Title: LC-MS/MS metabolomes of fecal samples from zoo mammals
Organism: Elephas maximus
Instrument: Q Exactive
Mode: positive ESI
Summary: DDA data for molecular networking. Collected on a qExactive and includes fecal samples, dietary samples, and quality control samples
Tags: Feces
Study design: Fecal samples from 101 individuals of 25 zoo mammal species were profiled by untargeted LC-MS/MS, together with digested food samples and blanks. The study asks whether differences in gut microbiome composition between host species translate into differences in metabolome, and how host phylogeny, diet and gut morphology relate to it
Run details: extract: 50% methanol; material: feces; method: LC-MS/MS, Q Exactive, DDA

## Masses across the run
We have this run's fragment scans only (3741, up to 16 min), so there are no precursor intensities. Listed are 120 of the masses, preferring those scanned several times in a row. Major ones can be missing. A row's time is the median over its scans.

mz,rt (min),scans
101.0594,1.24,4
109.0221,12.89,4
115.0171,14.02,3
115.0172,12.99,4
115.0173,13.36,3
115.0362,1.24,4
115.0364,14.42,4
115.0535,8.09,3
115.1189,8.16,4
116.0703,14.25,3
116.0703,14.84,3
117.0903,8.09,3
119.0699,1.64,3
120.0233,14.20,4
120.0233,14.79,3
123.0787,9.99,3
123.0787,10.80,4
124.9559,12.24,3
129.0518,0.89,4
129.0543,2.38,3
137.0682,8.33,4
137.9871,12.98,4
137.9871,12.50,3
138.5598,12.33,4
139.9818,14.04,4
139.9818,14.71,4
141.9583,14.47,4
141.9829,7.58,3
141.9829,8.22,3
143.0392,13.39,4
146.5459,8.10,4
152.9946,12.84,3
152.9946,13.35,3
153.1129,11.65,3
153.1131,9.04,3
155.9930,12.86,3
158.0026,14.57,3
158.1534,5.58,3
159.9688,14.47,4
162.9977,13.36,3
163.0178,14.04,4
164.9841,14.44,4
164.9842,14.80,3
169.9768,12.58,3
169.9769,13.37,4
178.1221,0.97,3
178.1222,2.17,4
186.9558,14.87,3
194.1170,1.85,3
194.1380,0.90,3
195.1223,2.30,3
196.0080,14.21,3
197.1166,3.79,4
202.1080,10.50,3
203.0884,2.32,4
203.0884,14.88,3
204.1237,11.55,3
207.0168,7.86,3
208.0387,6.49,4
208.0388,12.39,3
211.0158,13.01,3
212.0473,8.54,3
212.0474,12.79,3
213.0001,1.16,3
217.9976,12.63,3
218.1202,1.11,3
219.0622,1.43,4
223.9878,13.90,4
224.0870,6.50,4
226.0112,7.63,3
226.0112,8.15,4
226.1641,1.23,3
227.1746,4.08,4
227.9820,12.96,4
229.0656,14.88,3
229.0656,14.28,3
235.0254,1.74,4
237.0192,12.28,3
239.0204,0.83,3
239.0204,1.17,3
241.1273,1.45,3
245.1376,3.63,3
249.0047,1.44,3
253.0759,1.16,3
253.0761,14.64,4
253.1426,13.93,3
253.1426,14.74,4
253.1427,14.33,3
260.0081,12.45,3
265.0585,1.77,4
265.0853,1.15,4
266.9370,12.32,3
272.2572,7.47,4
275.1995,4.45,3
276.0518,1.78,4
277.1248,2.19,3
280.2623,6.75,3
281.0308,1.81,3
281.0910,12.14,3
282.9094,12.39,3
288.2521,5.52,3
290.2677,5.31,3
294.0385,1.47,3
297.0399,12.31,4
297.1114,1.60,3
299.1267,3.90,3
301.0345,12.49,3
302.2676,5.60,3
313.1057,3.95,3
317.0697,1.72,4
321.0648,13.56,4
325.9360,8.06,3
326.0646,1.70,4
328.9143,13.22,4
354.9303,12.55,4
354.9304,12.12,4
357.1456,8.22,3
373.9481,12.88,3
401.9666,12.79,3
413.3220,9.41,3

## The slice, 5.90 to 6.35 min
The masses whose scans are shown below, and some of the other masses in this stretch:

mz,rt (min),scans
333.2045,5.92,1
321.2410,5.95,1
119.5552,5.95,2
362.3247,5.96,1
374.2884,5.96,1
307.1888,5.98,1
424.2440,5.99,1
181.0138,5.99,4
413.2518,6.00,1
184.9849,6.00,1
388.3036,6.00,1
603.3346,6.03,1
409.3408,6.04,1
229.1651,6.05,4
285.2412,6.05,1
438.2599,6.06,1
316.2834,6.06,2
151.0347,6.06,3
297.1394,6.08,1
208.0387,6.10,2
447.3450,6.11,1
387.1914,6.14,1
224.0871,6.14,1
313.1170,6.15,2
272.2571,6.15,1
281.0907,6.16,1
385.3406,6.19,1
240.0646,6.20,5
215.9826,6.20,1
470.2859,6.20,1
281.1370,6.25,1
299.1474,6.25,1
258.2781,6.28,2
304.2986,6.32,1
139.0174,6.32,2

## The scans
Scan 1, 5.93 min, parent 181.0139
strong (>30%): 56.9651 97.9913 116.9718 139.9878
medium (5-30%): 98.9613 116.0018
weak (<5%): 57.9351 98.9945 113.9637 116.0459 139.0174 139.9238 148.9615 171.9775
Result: Reads as inorganic or metal-containing ion. Estimated probability 0.80.

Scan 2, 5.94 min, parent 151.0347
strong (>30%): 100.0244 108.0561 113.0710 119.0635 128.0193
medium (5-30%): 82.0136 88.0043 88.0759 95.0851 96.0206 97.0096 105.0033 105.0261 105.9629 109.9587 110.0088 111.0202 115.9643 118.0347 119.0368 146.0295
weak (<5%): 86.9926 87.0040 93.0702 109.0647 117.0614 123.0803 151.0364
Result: Not annotated.

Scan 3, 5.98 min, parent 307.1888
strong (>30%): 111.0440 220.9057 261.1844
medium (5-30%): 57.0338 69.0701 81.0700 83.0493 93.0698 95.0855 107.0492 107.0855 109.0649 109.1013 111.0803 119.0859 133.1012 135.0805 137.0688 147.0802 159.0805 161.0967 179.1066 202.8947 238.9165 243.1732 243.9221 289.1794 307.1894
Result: Composition C18H27O4+; not identified further. Estimated probability 0.99.
Annotated peaks:
- 57.0338: C3H5O+
- 69.0701: C5H9+
- 81.0700: C6H9+
- 83.0493: C5H7O+
- 93.0698: C7H9+
- 95.0855: C7H11+
- 107.0492: C7H7O+
- 107.0855: C8H11+
- 109.0649: C7H9O+
- 109.1013: C8H13+
- 111.0440: C6H7O2+
- 111.0803: C7H11O+
- 119.0859: C9H11+
- 133.1012: C10H13+
- 135.0805: C9H11O+
- 147.0802: C10H11O+
- 159.0805: C11H11O+
- 161.0967: C11H13O+
- 179.1066: C11H15O2+
- 261.1844: C17H25O2+
- 289.1794: C18H25O3+
- 307.1894: C18H27O4+ (precursor)

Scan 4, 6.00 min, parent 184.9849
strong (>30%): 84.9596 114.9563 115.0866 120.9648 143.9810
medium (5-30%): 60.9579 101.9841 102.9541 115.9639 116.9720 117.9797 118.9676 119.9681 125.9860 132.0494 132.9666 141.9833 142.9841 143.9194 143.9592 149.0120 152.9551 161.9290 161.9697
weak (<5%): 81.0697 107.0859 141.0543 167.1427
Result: Reads as inorganic or metal-containing ion. Estimated probability 0.80.

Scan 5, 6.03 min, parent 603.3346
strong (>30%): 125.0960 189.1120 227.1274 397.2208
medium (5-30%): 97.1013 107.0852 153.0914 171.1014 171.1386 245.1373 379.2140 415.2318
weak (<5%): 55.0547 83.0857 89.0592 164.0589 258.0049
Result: Tentative composition C30H51O12+.
Annotated peaks:
- 55.0547: C4H7+
- 83.0857: C6H11+
- 97.1013: C7H13+
- 107.0852: C8H11+
- 125.0960: C8H13O+
- 153.0914: C9H13O2+
- 171.1014: C9H15O3+
- 171.1386: C10H19O2+
- 189.1120: C9H17O4+
- 227.1274: C12H19O4+
- 245.1373: C12H21O5+
- 397.2208: C21H33O7+
- 415.2318: C21H35O8+

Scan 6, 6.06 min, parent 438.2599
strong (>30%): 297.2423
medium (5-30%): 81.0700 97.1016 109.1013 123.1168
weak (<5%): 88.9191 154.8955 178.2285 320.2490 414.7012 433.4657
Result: [M+H]+ of LPE 15:1, C20H40NO7P (rule-based lipid annotation). Double-bond position and branching are not determined.
Annotated peaks:
- 81.0700: C6H9+
- 97.1016: C7H13+
- 109.1013: C8H13+
- 123.1168: C9H15+
- 297.2423: C18H33O3+

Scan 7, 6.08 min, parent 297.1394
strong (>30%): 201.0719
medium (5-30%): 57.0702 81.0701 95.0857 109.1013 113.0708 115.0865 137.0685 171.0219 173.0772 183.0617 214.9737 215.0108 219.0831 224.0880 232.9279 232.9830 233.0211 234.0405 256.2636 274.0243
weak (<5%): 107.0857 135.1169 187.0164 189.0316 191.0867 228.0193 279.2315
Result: Reads as metal adduct ion. Estimated probability 0.58.

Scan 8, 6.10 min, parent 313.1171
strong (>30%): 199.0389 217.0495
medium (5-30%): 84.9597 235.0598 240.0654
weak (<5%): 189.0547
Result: Formula candidates: C17H17N2O4+, score 0.89. If right, neutral C17H16N2O4, [M+H]+. If C17H17N2O4+: assigned product ions: 240.0654 C14H10NO3+, 217.0495 C12H9O4+, 199.0389 C12H7O3+.

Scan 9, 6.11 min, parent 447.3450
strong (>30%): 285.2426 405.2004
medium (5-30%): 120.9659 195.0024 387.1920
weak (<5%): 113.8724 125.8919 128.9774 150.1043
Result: Tentative composition C28H47O4+. This scan alone may not settle the call. Much of the strong signal is not assigned to this ion.

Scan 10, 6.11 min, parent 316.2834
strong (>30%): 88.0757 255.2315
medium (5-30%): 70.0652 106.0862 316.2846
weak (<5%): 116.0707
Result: Likely formula C18H37NO3 ([M+H]+, ion C18H38NO3+). Estimated probability 0.97. Likely class: Fatty Acyls.
Annotated peaks:
- 70.0652: C4H8N+
- 88.0757: C4H10NO+
- 106.0862: C4H12NO2+
- 255.2315: C16H31O2+
- 316.2846: C18H38NO3+ (precursor)
Structure candidates for C18H37NO3 [M+H]+, most likely first:
- 0.51 N,N-bis(2-hydroxyethyl)tetradecanamide, CCCCCCCCCCCCCC(=O)N(CCO)CCO
- 0.49 not listed

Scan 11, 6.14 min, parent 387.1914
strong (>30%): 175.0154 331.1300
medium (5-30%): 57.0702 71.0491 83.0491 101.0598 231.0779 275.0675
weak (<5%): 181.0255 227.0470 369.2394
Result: Tentative composition C21H27N2O5+.

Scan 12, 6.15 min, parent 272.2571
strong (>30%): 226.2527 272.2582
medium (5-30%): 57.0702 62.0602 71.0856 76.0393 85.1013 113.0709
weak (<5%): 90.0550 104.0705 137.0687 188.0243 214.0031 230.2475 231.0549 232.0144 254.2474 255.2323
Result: [M+H]+ of C16H33NO2; a weak lead is 2-(tetradecylamino)acetic acid, CCCCCCCCCCCCCCNCC(=O)O or something close to it. Estimated probability 0.50. Likely class: Carboxylic acids and derivatives.
Annotated peaks:
- 57.0702: C4H9+
- 62.0602: C2H8NO+
- 71.0856: C5H11+
- 76.0393: C2H6NO2+
- 85.1013: C6H13+
- 226.2527: C15H32N+
- 254.2474: C16H32NO+
- 255.2323: C16H31O2+
- 272.2582: C16H34NO2+ (precursor)

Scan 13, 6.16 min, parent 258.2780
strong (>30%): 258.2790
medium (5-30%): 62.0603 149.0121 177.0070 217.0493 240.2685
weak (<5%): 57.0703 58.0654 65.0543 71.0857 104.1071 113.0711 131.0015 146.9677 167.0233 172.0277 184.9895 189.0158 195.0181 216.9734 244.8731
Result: Composition C16H36NO+; not identified further. This scan alone may not settle the call.

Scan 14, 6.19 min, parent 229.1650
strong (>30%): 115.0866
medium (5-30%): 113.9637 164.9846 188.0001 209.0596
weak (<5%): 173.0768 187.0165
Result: Composition C10H21N4O2+; not identified further. Estimated probability 0.99.
Annotated peaks:
- 115.0866: C5H11N2O+

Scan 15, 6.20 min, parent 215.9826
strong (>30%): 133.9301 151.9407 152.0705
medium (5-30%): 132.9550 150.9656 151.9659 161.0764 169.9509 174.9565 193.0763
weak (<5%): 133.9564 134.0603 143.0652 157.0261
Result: Reads as inorganic or metal-containing ion. Estimated probability 0.80.

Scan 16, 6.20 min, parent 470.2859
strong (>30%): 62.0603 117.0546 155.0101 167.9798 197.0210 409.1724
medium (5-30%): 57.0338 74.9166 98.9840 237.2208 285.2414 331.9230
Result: Tentative composition C21H45NO8P+. This ion alone may not settle the call. Estimated probability 0.82.
Annotated peaks:
- 57.0338: C3H5O+
- 62.0603: C2H8NO+
- 98.9840: H4O4P+
- 117.0546: C5H9O3+
- 155.0101: C3H8O5P+
- 197.0210: C5H10O6P+
- 237.2208: C16H29O+
- 285.2414: C17H33O3+

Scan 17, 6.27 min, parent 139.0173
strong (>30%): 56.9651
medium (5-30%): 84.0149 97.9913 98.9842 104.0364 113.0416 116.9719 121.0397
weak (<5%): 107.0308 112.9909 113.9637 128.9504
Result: Reads as calcium adduct ion (CaC4H7N2O+). Estimated probability 0.92.

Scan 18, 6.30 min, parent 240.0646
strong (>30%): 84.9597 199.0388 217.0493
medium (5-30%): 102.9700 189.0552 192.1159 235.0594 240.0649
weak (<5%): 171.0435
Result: Reads as calcium adduct ion (CaC8H14N3O3+). Estimated probability 0.84.

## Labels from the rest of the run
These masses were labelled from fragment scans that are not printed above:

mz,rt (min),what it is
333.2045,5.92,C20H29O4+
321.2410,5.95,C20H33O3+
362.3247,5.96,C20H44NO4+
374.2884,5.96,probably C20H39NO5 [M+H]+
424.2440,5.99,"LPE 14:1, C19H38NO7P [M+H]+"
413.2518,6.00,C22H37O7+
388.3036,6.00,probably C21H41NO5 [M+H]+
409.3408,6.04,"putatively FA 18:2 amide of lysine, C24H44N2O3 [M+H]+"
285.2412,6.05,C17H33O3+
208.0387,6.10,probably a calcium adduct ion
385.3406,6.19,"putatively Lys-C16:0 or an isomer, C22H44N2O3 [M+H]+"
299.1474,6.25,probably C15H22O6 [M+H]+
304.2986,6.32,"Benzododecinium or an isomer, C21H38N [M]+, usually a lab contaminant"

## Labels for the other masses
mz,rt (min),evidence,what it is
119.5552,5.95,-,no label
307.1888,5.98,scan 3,C18H27O4+
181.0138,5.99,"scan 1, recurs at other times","probably an inorganic or metal-containing ion (perhaps background, or a peak's tail)"
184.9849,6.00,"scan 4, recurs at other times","probably an inorganic or metal-containing ion (perhaps background, or a peak's tail)"
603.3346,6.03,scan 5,tentatively C30H51O12+
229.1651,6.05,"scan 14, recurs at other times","C10H21N4O2+ (perhaps background, or a peak's tail)"
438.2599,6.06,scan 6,"LPE 15:1, C20H40NO7P [M+H]+"
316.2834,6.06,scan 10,probably C18H37NO3 [M+H]+
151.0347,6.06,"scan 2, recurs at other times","no label (perhaps background, or a peak's tail)"
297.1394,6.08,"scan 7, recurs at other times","probably a metal adduct ion (perhaps background, or a peak's tail)"
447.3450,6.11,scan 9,tentatively C28H47O4+ (the spectrum may be mixed)
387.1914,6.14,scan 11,tentatively C21H27N2O5+
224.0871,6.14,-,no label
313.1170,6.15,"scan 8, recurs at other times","no label (perhaps background, or a peak's tail)"
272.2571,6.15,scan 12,"tentatively 2-(tetradecylamino)acetic acid or an isomer, C16H33NO2 [M+H]+"
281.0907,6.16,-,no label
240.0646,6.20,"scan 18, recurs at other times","probably a calcium adduct ion (perhaps background, or a peak's tail)"
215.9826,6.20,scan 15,probably an inorganic or metal-containing ion
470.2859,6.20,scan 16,tentatively C21H45NO8P+
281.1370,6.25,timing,probably [M+H-H2O]+ of the molecule that gives 299.1474 (C15H22O6)
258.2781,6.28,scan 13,probably C16H36NO+
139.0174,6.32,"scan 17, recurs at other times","probably a calcium adduct ion (perhaps background, or a peak's tail)"

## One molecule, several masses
- At 6.25 min, 2 masses probably come from one molecule, C15H22O6: 299.1474 [M+H]+ and 281.1370 [M+H-H2O]+.